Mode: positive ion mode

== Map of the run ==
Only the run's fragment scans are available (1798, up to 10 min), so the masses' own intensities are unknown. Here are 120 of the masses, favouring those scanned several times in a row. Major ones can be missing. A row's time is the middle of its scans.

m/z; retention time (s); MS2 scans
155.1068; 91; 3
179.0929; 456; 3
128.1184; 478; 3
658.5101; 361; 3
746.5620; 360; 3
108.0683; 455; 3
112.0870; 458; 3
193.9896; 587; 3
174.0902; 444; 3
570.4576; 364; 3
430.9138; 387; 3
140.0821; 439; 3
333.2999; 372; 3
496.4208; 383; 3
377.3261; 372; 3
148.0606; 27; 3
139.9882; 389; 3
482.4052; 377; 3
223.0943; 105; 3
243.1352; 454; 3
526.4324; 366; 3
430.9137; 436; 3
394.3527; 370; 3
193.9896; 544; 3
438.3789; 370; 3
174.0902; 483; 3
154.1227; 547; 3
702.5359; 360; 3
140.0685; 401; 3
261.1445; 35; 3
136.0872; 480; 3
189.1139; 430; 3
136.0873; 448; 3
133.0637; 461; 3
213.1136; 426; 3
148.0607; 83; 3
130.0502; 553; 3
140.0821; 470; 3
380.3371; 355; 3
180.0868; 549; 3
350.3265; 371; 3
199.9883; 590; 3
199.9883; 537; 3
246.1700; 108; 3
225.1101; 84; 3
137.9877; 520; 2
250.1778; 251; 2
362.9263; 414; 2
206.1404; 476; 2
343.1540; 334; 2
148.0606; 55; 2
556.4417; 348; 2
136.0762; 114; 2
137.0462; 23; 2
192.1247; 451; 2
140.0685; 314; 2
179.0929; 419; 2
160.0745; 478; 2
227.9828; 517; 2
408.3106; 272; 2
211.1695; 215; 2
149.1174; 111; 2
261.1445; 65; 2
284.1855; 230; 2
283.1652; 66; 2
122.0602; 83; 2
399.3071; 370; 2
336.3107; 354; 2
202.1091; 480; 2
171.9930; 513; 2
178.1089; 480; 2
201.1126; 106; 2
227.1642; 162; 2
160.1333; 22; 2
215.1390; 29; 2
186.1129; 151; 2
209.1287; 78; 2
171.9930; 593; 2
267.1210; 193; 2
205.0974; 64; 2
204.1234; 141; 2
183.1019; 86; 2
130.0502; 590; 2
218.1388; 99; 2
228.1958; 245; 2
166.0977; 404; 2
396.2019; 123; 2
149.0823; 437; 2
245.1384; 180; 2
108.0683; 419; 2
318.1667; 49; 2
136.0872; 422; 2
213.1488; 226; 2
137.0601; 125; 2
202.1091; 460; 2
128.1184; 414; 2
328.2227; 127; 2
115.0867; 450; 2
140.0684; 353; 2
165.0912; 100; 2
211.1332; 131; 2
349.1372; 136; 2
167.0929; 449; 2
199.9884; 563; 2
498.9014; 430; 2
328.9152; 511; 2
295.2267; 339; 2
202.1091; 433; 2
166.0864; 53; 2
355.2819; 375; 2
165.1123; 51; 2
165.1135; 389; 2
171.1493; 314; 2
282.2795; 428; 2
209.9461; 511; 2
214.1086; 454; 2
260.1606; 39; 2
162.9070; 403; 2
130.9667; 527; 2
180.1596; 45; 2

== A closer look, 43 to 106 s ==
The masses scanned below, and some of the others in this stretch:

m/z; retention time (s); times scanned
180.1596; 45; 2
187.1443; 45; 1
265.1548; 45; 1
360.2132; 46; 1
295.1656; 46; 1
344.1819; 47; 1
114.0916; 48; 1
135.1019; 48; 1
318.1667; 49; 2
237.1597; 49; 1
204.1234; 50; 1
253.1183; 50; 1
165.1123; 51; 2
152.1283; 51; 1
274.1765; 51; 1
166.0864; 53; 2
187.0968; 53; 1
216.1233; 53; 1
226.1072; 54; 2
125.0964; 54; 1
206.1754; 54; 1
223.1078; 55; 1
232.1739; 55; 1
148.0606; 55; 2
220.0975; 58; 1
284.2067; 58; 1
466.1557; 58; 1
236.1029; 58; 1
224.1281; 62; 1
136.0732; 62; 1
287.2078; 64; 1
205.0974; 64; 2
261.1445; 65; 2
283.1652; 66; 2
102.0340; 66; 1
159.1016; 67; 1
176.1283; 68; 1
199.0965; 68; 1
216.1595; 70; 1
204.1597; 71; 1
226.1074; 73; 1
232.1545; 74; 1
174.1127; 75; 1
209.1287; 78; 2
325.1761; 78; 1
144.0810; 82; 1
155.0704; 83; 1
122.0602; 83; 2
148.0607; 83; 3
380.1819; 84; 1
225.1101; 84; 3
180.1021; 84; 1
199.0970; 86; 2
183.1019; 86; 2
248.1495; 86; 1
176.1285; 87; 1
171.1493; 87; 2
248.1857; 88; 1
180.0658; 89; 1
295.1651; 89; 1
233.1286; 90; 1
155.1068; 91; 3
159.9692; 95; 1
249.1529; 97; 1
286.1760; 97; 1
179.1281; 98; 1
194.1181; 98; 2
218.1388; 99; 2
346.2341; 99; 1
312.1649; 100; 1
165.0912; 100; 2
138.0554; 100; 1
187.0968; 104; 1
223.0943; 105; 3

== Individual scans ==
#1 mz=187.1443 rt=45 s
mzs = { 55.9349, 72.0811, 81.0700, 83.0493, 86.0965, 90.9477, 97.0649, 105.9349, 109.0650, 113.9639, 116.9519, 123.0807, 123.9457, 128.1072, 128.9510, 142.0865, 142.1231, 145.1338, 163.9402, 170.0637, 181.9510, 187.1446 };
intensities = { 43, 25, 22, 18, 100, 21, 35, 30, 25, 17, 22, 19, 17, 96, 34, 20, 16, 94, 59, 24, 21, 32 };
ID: Likely N-(5-acetamidopentyl)acetamide, CC(=O)NCCCCCNC(C)=O or a close isomer (C9H18N2O2, [M+H]+). Confidence 0.87. Class: Carboxylic acids and derivatives.
Ranked candidates for C9H18N2O2 [M+H]+: 0.44 N-(5-acetamidopentyl)acetamide, CC(=O)NCCCCCNC(C)=O | 0.56 other
Annotated peaks: 72.0811 = C4H10N+ | 81.0700 = C6H9+ | 83.0493 = C5H7O+ | 86.0965 = C5H12N+ | 97.0649 = C6H9O+ | 109.0650 = C7H9O+ | 123.0807 = C8H11O+ | 128.1072 = C7H14NO+ | 142.0865 = C7H12NO2+ | 142.1231 = C8H16NO+ | 145.1338 = C7H17N2O+ | 187.1446 = precursor

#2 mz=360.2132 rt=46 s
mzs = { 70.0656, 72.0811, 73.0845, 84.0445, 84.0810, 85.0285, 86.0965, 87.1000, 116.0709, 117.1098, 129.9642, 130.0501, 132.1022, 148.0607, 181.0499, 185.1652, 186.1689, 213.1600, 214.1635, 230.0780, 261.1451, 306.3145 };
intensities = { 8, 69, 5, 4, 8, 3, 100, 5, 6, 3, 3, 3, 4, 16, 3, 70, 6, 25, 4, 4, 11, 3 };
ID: Ion C16H30N3O6+, likely [M+H]+ of C16H29N3O6; structure open. Confidence 0.95. Class: Polypeptides.
Ranked candidates for C16H29N3O6 [M+H]+: 0.48 Ile-Val-Glu, CCC(C)C(N)C(=O)NC(C(=O)NC(CCC(=O)O)C(=O)O)C(C)C | 0.06 Leu-Val-Glu, CC(C)CC(N)C(=O)NC(C(=O)NC(CCC(=O)O)C(=O)O)C(C)C | 0.04 Val-Ile-Glu, CCC(C)C(NC(=O)C(N)C(C)C)C(=O)NC(CCC(=O)O)C(=O)O | 0.42 other
Annotated peaks: 70.0656 = C4H8N+ | 72.0811 = C4H10N+ | 84.0445 = C4H6NO+ | 84.0810 = C5H10N+ | 86.0965 = C5H12N+ | 116.0709 = C5H10NO2+ | 148.0607 = C5H10NO4+ | 185.1652 = C10H21N2O+ | 213.1600 = C11H21N2O2+ | 261.1451 = C11H21N2O5+

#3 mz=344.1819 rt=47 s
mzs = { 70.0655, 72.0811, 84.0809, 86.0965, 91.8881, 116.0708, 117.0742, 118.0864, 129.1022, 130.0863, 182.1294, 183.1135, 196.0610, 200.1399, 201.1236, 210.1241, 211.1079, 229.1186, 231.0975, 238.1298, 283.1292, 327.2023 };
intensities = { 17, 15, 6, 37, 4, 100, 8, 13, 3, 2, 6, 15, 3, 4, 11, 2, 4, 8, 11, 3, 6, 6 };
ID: Tentatively Leu-Asp-Pro, CC(C)CC(N)C(=O)NC(CC(=O)O)C(=O)N1CCCC1C(=O)O or a related isomer (C15H25N3O6, [M+H]+). Confidence 0.51.
Ranked candidates for C15H25N3O6 [M+H]+: 0.17 Leu-Asp-Pro, CC(C)CC(N)C(=O)NC(CC(=O)O)C(=O)N1CCCC1C(=O)O | 0.06 Ile-Asp-Pro, CCC(C)C(N)C(=O)NC(CC(=O)O)C(=O)N1CCCC1C(=O)O | 0.77 other
Annotated peaks: 70.0655 = C4H8N+ | 72.0811 = C4H10N+ | 84.0809 = C5H10N+ | 86.0965 = C5H12N+ | 116.0708 = C5H10NO2+ | 118.0864 = C5H12NO2+ | 182.1294 = C9H16N3O+ | 183.1135 = C9H15N2O2+ | 201.1236 = C9H17N2O3+ | 211.1079 = C10H15N2O3+ | 229.1186 = C10H17N2O4+ | 231.0975 = C9H15N2O5+ | 283.1292 = C13H19N2O5+

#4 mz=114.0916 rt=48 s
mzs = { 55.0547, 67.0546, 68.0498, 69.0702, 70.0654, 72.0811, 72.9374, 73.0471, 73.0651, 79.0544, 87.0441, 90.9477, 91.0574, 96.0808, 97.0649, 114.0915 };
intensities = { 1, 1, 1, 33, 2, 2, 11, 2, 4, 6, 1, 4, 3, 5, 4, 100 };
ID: The ion is C6H12NO+. Confidence 1.00.
Annotated peaks: 69.0702 = C5H9+ | 70.0654 = C4H8N+ | 72.0811 = C4H10N+ | 73.0651 = C4H9O+ | 79.0544 = C6H7+ | 96.0808 = C6H10N+ | 97.0649 = C6H9O+ | 114.0915 = precursor

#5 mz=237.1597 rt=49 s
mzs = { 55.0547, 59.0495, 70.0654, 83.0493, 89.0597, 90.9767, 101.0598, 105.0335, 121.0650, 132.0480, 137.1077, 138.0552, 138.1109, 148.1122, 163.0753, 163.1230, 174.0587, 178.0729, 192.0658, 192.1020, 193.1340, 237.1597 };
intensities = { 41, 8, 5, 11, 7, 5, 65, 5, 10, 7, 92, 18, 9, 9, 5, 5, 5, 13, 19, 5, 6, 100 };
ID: The ion is C13H21N2O2+. Confidence 0.99.
Annotated peaks: 55.0547 = C4H7+ | 59.0495 = C3H7O+ | 70.0654 = C4H8N+ | 83.0493 = C5H7O+ | 101.0598 = C5H9O2+ | 105.0335 = C7H5O+ | 121.0650 = C8H9O+ | 137.1077 = C8H13N2+ | 138.0552 = C7H8NO2+ | 148.1122 = C10H14N+ | 163.0753 = C10H11O2+ | 163.1230 = C10H15N2+ | 192.1020 = C11H14NO2+ | 193.1340 = C11H17N2O+ | 237.1597 = precursor

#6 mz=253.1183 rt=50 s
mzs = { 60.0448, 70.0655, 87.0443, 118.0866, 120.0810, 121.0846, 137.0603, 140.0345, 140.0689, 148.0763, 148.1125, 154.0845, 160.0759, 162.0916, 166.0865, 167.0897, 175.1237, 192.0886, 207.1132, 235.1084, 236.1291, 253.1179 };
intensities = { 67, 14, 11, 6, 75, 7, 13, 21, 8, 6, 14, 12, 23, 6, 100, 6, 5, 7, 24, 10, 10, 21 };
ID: C12H16N2O4, [M+H]+: Ser-phe or an isomer (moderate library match). NC(CO)C(=O)NC(Cc1ccccc1)C(=O)O. Compound class: Organic acids and derivatives / Carboxylic acids and derivatives.
Annotated peaks: 60.0448 = C2H6NO+ | 70.0655 = C4H8N+ | 120.0810 = C8H10N+ | 162.0916 = C10H12NO+ | 166.0865 = C9H12NO2+ | 207.1132 = C11H15N2O2+ | 235.1084 = C12H15N2O3+ | 253.1179 = precursor

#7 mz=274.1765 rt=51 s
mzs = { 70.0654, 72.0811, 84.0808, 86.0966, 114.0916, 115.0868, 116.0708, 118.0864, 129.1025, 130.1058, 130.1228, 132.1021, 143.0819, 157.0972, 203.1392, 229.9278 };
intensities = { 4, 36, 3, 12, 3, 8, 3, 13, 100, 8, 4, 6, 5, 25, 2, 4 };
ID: Ion C12H24N3O4+, likely [M+H]+ of C12H23N3O4; structure open. Confidence 0.97.
Ranked candidates for C12H23N3O4 [M+H]+: 0.45 Gly-Val-Val, CC(C)C(NC(=O)C(NC(=O)CN)C(C)C)C(=O)O | 0.05 Val-Gly-Val, CC(C)C(N)C(=O)NCC(=O)NC(C(=O)O)C(C)C | 0.50 other
Annotated peaks: 72.0811 = C4H10N+ | 86.0966 = C5H12N+ | 115.0868 = C5H11N2O+ | 118.0864 = C5H12NO2+ | 129.1025 = C6H13N2O+ | 132.1021 = C6H14NO2+ | 143.0819 = C6H11N2O2+ | 157.0972 = C7H13N2O2+

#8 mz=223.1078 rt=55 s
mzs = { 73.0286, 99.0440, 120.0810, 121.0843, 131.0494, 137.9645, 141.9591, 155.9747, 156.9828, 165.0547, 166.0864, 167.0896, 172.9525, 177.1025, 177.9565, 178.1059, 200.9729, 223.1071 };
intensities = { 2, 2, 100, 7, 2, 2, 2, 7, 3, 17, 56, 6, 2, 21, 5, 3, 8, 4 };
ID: Level 2: Glycyl-L-phenylalanine | C11H14N2O3 | [M+H]+ | NCC(=O)NC(Cc1ccccc1)C(=O)O. Compound class: Carboxylic acids and derivatives.
Annotated peaks: 120.0810 = C8H10N+ phenylalanine immonium | 131.0494 = C9H7O+ | 165.0547 = C9H9O3+ | 166.0864 = C9H12NO2+ | 177.1025 = C10H13N2O+ | 223.1071 = precursor

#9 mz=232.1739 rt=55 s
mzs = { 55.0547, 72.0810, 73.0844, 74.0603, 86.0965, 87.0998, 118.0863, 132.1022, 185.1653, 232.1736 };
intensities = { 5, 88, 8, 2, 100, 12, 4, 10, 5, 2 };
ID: Tentatively ValylIsoleucine, CCC(C)C(NC(=O)C(N)C(C)C)C(=O)O or a related isomer (C11H22N2O3, [M+H]+). Confidence 0.51. Class: Carboxylic acids and derivatives. The selected precursor is its M+1 isotope peak.

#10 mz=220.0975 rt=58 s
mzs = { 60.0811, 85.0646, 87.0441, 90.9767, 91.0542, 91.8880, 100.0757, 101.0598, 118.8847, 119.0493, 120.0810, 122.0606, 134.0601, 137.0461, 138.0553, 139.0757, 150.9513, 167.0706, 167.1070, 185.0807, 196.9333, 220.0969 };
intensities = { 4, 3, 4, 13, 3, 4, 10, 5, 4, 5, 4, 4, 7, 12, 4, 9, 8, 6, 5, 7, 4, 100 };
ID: The ion is C12H14NO3+. A better scan would help confirm this. Confidence 0.98.
Annotated peaks: 85.0646 = C5H9O+ | 87.0441 = C4H7O2+ | 91.0542 = C7H7+ | 100.0757 = C5H10NO+ | 101.0598 = C5H9O2+ | 119.0493 = C8H7O+ | 120.0810 = C8H10N+ | 122.0606 = C7H8NO+ | 134.0601 = C8H8NO+ | 138.0553 = C7H8NO2+ | 139.0757 = C8H11O2+ | 167.0706 = C9H11O3+ | 220.0969 = precursor

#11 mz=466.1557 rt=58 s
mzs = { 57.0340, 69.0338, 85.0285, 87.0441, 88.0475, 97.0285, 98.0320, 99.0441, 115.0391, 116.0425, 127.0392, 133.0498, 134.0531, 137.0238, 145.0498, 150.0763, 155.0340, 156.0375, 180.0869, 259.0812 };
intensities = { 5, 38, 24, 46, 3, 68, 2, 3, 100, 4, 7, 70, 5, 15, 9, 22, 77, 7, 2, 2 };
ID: The ion is C18H28NO13+. Confidence 1.00.
Annotated peaks: 57.0340 = C3H5O+ | 69.0338 = C4H5O+ | 85.0285 = C4H5O2+ | 87.0441 = C4H7O2+ | 97.0285 = C5H5O2+ | 115.0391 = C5H7O3+ | 127.0392 = C6H7O3+ | 133.0498 = C5H9O4+ | 137.0238 = C7H5O3+ | 145.0498 = C6H9O4+ | 150.0763 = C5H12NO4+ | 155.0340 = C7H7O4+

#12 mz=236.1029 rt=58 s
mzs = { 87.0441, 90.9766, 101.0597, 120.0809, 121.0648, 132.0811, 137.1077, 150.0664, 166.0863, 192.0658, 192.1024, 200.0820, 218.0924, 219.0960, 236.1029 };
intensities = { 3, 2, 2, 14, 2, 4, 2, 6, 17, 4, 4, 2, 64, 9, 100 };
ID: Ion C11H14N3O3+, likely [M+H]+ of C11H13N3O3; structure open. Confidence 0.97. Class: Carboxylic acids and derivatives.
Ranked candidates for C11H13N3O3 [M+H]+: 0.49 4-[(2-oxo-1,3-dihydrobenzimidazol-5-yl)amino]butanoic acid, O=C(O)CCCNc1ccc2[nH]c(=O)[nH]c2c1 | 0.51 other
Annotated peaks: 87.0441 = C4H7O2+ | 120.0809 = C8H10N+ | 132.0811 = C9H10N+ | 150.0664 = C7H8N3O+ | 166.0863 = C9H12NO2+ | 192.0658 = C10H10NO3+ | 218.0924 = C11H12N3O2+ | 236.1029 = precursor

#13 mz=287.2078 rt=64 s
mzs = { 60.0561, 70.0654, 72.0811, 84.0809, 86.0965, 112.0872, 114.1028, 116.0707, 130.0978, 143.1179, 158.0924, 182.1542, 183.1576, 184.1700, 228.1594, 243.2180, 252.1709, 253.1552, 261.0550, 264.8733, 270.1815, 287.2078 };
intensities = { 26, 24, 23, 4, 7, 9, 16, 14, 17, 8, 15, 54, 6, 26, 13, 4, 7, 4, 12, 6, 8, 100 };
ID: Ion C13H27N4O3+, likely [M+H]+ of C13H26N4O3; structure open. Confidence 0.97. Class: Carboxylic acids and derivatives.
Annotated peaks: 70.0654 = C4H8N+ | 72.0811 = C4H10N+ | 84.0809 = C5H10N+ | 86.0965 = C5H12N+ | 112.0872 = C5H10N3+ | 114.1028 = C5H12N3+ | 116.0707 = C5H10NO2+ | 130.0978 = C5H12N3O+ | 143.1179 = C7H15N2O+ | 158.0924 = C6H12N3O2+ | 182.1542 = C11H20NO+ | 184.1700 = C11H22NO+ | 228.1594 = C12H22NO3+ | 243.2180 = C12H27N4O+ | 252.1709 = C13H22N3O2+ | 270.1815 = C13H24N3O3+ | 287.2078 = precursor

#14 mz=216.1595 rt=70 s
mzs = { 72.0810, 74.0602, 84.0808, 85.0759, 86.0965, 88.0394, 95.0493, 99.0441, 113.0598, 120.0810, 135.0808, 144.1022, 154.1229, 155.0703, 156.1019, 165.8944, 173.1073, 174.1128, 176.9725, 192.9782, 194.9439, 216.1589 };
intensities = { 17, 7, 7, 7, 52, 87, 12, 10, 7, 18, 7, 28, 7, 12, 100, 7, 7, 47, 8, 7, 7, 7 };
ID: Ion C11H22NO3+, likely [M+H]+ of C11H21NO3; structure open. Confidence 0.93.
Ranked candidates for C11H21NO3 [M+H]+: 0.08 CC(=O)CC(C)NC(CC(C)C)C(=O)O | 0.03 CCCCCC=CCNC(CO)C(=O)O | 0.89 other
Annotated peaks: 72.0810 = C4H10N+ | 74.0602 = C3H8NO+ | 84.0808 = C5H10N+ | 86.0965 = C5H12N+ | 88.0394 = C3H6NO2+ | 95.0493 = C6H7O+ | 99.0441 = C5H7O2+ | 113.0598 = C6H9O2+ | 120.0810 = C8H10N+ | 135.0808 = C9H11O+ | 144.1022 = C7H14NO2+ | 154.1229 = C9H16NO+ | 156.1019 = C8H14NO2+ | 174.1128 = C8H16NO3+ | 216.1589 = precursor

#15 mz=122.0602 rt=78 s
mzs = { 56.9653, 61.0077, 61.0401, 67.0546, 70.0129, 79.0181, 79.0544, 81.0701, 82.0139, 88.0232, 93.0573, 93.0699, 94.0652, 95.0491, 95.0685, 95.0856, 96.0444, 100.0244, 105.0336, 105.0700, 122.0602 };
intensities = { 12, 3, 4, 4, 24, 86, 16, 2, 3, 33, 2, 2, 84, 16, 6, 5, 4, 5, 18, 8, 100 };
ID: The ion is C7H8NO+. Confidence 1.00.
Ranked candidates: 0.15 Benzamide, NC(=O)c1ccccc1 as [M+H]+ | 0.07 Gabaculine, NC1C=CC=C(C(=O)O)C1 as [M+H-H2O]+ | 0.03 NC=C1C=CC=CC1=O as [M+H]+ | 0.03 6-aminocyclohexa-1,3-diene-1-carboxylic acid, NC1CC=CC=C1C(=O)O as [M+H-H2O]+ | 0.72 other
Annotated peaks: 67.0546 = C5H7+ | 79.0181 = C5H3O+ | 79.0544 = C6H7+ | 94.0652 = C6H8N+ | 95.0491 = C6H7O+ | 96.0444 = C5H6NO+ | 105.0336 = C7H5O+ | 122.0602 = precursor

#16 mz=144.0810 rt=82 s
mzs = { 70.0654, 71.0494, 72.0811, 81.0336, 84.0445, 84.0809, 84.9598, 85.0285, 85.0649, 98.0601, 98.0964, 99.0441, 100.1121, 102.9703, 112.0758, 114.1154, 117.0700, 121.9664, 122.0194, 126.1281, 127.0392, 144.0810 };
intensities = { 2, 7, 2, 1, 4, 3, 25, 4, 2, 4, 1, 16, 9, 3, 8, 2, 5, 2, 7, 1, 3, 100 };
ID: Ion formula probably C10H10N+. Another ion of the same compound would help confirm this.

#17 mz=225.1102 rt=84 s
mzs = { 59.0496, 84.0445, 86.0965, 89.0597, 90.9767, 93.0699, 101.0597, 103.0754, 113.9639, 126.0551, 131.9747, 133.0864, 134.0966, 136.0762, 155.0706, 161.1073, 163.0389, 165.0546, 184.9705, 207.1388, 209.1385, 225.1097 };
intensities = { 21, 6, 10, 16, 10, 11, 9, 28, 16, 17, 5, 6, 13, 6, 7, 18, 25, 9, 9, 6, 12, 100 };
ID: Low-mass fragments fit 161.1073 C10H13N2+, 155.0706 C8H11O3+, 134.0966 C9H12N+, 133.0864 C6H13O3+, 103.0754 C5H11O2+, 101.0597 C5H9O2+, 93.0699 C7H9+, 89.0597 C4H9O2+, 86.0965 C5H12N+, 59.0496 C3H7O+. No confident formula. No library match.

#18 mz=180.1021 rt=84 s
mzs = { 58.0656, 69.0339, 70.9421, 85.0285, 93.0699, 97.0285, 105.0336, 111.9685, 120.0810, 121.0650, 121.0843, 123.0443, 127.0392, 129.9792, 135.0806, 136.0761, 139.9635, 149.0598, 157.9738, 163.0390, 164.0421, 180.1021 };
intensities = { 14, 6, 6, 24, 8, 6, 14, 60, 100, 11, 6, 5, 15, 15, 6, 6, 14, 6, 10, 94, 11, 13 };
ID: Ion C10H14NO2+, likely [M+H]+ of C10H13NO2; structure open. Some main peaks are unassigned, so the spectrum may be mixed.

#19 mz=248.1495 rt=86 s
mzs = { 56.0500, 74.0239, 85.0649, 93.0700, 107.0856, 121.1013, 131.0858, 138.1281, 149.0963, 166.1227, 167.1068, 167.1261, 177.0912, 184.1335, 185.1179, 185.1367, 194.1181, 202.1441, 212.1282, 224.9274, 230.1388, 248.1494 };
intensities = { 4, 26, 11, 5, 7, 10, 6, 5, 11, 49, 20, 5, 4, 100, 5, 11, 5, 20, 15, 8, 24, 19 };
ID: Ion C11H22NO5+, likely [M+H]+ of C11H21NO5; structure open. Confidence 0.99. Class: Carboxylic acids and derivatives.
Ranked candidates for C11H21NO5 [M+H]+: 0.06 NC(C(=O)O)C(O)CCCCCCCC(=O)O (in silico) | 0.05 NC(CC(O)CCCCCCC(=O)O)C(=O)O (in silico) | 0.89 other
Annotated peaks: 56.0500 = C3H6N+ | 74.0239 = C2H4NO2+ | 85.0649 = C5H9O+ | 93.0700 = C7H9+ | 107.0856 = C8H11+ | 121.1013 = C9H13+ | 131.0858 = C10H11+ | 138.1281 = C9H16N+ | 149.0963 = C10H13O+ | 166.1227 = C10H16NO+ | 167.1068 = C10H15O2+ | 177.0912 = C11H13O2+ | 184.1335 = C10H18NO2+ | 185.1179 = C10H17O3+ | 194.1181 = C11H16NO2+ | 202.1441 = C10H20NO3+ | 212.1282 = C11H18NO3+ | 230.1388 = C11H20NO4+ | 248.1494 = precursor

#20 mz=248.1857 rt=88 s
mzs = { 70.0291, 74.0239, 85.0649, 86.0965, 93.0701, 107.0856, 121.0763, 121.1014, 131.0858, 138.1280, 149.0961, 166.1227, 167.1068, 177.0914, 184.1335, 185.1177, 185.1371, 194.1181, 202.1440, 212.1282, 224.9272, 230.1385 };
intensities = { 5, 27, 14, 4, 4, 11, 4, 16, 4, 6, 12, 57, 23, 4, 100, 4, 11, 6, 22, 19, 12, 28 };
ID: The ion is C12H26NO4+. Confidence 0.99.
Annotated peaks: 70.0291 = C3H4NO+ | 74.0239 = C2H4NO2+ | 85.0649 = C5H9O+ | 86.0965 = C5H12N+ | 93.0701 = C7H9+ | 107.0856 = C8H11+ | 121.1014 = C9H13+ | 131.0858 = C10H11+ | 138.1280 = C9H16N+ | 149.0961 = C10H13O+ | 166.1227 = C10H16NO+ | 167.1068 = C10H15O2+ | 184.1335 = C10H18NO2+ | 185.1177 = C10H17O3+ | 202.1440 = C10H20NO3+

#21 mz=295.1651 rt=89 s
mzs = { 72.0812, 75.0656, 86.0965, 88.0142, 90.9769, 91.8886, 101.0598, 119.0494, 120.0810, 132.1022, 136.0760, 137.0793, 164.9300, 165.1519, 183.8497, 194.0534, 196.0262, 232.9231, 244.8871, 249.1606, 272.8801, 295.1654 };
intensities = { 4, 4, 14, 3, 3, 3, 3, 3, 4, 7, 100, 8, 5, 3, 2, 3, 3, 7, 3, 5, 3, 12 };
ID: Tentative: H-Tyr-Ile-OH (C15H22N2O4, [M+H]+), CCC(C)C(NC(=O)C(N)Cc1ccc(O)cc1)C(=O)O, or a close isomer. Ambiguous: H-Tyr-Leu-OH (CC(C)CC(NC(=O)C(N)Cc1ccc(O)cc1)C(=O)O) fits too. Class: Organic acids and derivatives > Carboxylic acids and derivatives.
Annotated peaks: 86.0965 = C5H12N+ | 119.0494 = C8H7O+ | 132.1022 = C6H14NO2+ | 136.0760 = C8H10NO+ | 249.1606 = C14H21N2O2+ | 295.1654 = precursor

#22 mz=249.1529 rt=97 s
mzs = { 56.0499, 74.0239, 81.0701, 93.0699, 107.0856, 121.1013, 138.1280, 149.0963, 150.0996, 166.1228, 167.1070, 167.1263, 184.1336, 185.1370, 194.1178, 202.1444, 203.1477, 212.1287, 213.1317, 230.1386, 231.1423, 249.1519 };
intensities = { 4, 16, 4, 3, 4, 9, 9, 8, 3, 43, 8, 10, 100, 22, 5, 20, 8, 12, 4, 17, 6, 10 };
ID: No confident formula. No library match.

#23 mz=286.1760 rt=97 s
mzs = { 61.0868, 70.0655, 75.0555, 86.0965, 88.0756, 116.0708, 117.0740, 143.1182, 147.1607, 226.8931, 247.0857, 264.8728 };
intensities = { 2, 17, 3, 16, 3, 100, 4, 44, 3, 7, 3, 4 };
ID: Ion C13H24N3O4+, likely [M+H]+ of C13H23N3O4; structure open. Confidence 0.96. Class: Carboxylic acids and derivatives.
Ranked candidates for C13H23N3O4 [M+H]+: 0.51 Ala-Val-Pro, CC(N)C(=O)NC(C(=O)N1CCCC1C(=O)O)C(C)C | 0.04 Val-Ala-Pro, CC(NC(=O)C(N)C(C)C)C(=O)N1CCCC1C(=O)O | 0.04 CC(C)CC(N)C(=O)NCC(=O)N1CCCC1C(=O)O | 0.41 other
Annotated peaks: 70.0655 = C4H8N+ | 86.0965 = C5H12N+ | 116.0708 = C5H10NO2+ | 143.1182 = C7H15N2O+

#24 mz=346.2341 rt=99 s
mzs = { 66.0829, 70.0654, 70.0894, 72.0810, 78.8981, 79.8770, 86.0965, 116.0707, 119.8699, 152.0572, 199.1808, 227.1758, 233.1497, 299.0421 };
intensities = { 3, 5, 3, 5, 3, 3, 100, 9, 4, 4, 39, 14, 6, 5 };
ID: Ion C16H32N3O5+, likely [M+H]+ of C16H31N3O5; structure open. Confidence 0.96. Class: Polypeptides.
Annotated peaks: 70.0654 = C4H8N+ | 72.0810 = C4H10N+ | 86.0965 = C5H12N+ | 116.0707 = C5H10NO2+ | 199.1808 = C11H23N2O+ | 227.1758 = C12H23N2O2+ | 233.1497 = C10H21N2O4+

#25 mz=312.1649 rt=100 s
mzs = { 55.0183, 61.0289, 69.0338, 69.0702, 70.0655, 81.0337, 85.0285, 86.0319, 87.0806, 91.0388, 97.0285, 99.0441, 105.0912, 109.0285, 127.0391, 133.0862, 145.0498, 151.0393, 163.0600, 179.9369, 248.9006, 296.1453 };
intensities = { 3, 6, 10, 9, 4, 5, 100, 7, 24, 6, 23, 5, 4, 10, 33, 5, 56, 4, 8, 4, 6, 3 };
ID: Ion C12H26NO8+, likely [M+NH4]+ of C12H22O8; structure open. Confidence 0.98.
Annotated peaks: 61.0289 = C2H5O2+ | 69.0338 = C4H5O+ | 69.0702 = C5H9+ | 81.0337 = C5H5O+ | 85.0285 = C4H5O2+ | 87.0806 = C5H11O+ | 91.0388 = C3H7O3+ | 97.0285 = C5H5O2+ | 99.0441 = C5H7O2+ | 109.0285 = C6H5O2+ | 127.0391 = C6H7O3+ | 133.0862 = C6H13O3+ | 145.0498 = C6H9O4+ | 163.0600 = C6H11O5+

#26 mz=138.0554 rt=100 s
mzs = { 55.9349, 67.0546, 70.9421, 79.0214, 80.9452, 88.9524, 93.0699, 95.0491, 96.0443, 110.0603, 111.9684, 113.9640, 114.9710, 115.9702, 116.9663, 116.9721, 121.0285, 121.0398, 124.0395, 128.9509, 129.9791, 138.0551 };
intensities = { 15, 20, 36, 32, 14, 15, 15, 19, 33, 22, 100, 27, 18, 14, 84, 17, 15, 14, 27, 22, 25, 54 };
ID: Ion formula probably C7H8NO2+. Some main peaks are unassigned, so the spectrum may be mixed.

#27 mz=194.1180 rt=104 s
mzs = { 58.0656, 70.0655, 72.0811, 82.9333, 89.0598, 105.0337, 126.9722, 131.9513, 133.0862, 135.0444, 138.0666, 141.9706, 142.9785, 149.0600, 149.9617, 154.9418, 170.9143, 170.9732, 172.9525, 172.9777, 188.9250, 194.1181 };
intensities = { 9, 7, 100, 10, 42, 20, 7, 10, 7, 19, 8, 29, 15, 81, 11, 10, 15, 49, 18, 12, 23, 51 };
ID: Ion C11H16NO2+, likely [M+H]+ of C11H15NO2; structure open. Confidence 0.92. Class: Benzene and substituted derivatives.
Ranked candidates for C11H15NO2 [M+H]+: 0.40 2-(Dimethylamino)ethyl benzoate, CN(C)CCOC(=O)c1ccccc1 | 0.60 other
Annotated peaks: 58.0656 = C3H8N+ | 70.0655 = C4H8N+ | 72.0811 = C4H10N+ | 105.0337 = C7H5O+ | 135.0444 = C8H7O2+ | 149.0600 = C9H9O2+ | 194.1181 = precursor

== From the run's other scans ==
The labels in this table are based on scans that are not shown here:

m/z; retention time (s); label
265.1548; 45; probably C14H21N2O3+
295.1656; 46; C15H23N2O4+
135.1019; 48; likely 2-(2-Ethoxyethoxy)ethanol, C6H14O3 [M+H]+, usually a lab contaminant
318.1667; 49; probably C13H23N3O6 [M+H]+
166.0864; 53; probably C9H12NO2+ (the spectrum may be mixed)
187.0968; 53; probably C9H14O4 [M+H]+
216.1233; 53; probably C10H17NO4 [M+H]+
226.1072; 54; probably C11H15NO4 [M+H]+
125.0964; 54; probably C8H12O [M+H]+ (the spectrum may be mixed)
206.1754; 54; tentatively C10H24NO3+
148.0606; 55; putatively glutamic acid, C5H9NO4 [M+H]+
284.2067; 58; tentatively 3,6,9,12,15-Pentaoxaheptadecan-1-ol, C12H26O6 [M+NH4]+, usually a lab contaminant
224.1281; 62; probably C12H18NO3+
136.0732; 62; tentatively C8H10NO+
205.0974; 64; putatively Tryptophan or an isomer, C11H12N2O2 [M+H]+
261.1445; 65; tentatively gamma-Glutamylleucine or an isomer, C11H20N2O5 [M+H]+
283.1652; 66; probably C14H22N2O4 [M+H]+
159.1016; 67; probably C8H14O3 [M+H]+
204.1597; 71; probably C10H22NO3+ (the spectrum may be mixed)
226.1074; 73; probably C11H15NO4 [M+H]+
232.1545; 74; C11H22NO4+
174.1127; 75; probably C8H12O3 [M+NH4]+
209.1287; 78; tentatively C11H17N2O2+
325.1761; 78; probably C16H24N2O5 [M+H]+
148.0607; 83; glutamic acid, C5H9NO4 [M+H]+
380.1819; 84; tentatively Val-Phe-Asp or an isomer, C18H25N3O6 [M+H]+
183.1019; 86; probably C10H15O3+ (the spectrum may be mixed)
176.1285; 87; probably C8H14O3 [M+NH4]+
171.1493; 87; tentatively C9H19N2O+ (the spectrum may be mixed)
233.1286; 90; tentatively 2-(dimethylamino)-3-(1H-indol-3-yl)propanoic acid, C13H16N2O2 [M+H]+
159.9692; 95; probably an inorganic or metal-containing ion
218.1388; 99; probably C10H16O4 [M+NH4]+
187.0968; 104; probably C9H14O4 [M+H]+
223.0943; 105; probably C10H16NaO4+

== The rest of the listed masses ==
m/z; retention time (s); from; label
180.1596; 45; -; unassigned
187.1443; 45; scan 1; likely N-(5-acetamidopentyl)acetamide or an isomer, C9H18N2O2 [M+H]+
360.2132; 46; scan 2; probably C16H29N3O6 [M+H]+
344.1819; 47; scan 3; tentatively Leu-Asp-Pro or an isomer, C15H25N3O6 [M+H]+
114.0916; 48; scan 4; C6H12NO+
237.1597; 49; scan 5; C13H21N2O2+
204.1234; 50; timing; probably [M+NH4]+ of the molecule that gives 187.0968 (C9H14O4)
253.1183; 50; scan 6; tentatively Ser-phe or an isomer, C12H16N2O4 [M+H]+
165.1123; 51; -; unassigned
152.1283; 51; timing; probably [M+NH4]+ of the molecule that gives 135.1019 (likely 2-(2-Ethoxyethoxy)ethanol), usually a lab contaminant
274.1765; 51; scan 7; probably C12H23N3O4 [M+H]+
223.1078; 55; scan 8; putatively Glycyl-L-phenylalanine, C11H14N2O3 [M+H]+
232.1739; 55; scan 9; perhaps an isotope peak of C11H23N2O3+
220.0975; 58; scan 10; probably C12H14NO3+
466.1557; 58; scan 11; C18H28NO13+
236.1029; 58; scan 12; probably C11H13N3O3 [M+H]+
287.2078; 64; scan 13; probably C13H26N4O3 [M+H]+
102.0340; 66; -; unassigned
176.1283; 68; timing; probably [M+NH4]+ of the molecule that gives 159.1016 (C8H14O3)
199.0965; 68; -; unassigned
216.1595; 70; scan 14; probably C11H21NO3 [M+H]+
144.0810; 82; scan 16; tentatively C10H10N+
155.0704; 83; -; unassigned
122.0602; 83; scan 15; C7H8NO+
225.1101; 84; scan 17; unassigned
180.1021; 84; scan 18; probably C10H13NO2 [M+H]+ (the spectrum may be mixed)
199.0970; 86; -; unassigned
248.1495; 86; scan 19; probably C11H21NO5 [M+H]+
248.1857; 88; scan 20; C12H26NO4+
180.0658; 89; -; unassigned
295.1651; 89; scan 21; tentatively H-Tyr-Ile-OH or an isomer, C15H22N2O4 [M+H]+
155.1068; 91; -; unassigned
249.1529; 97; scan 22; unassigned
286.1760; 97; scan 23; probably C13H23N3O4 [M+H]+
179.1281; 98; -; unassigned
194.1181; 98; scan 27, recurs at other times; probably C11H15NO2 [M+H]+ (perhaps background, or a peak's tail)
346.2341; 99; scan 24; probably C16H31N3O5 [M+H]+
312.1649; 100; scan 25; probably C12H22O8 [M+NH4]+
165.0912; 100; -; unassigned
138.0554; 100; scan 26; tentatively C7H8NO2+ (the spectrum may be mixed)

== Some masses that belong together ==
- At 48 s, 2 masses probably come from one molecule, likely 2-(2-Ethoxyethoxy)ethanol (C6H14O3), usually a lab contaminant: 135.1019 [M+H]+ and 152.1283 [M+NH4]+.
- At 53 s, 2 masses probably come from one molecule, C9H14O4: 187.0968 [M+H]+ and 204.1234 [M+NH4]+.
- At 67 s, 2 masses probably come from one molecule, C8H14O3: 159.1016 [M+H]+ and 176.1283 [M+NH4]+.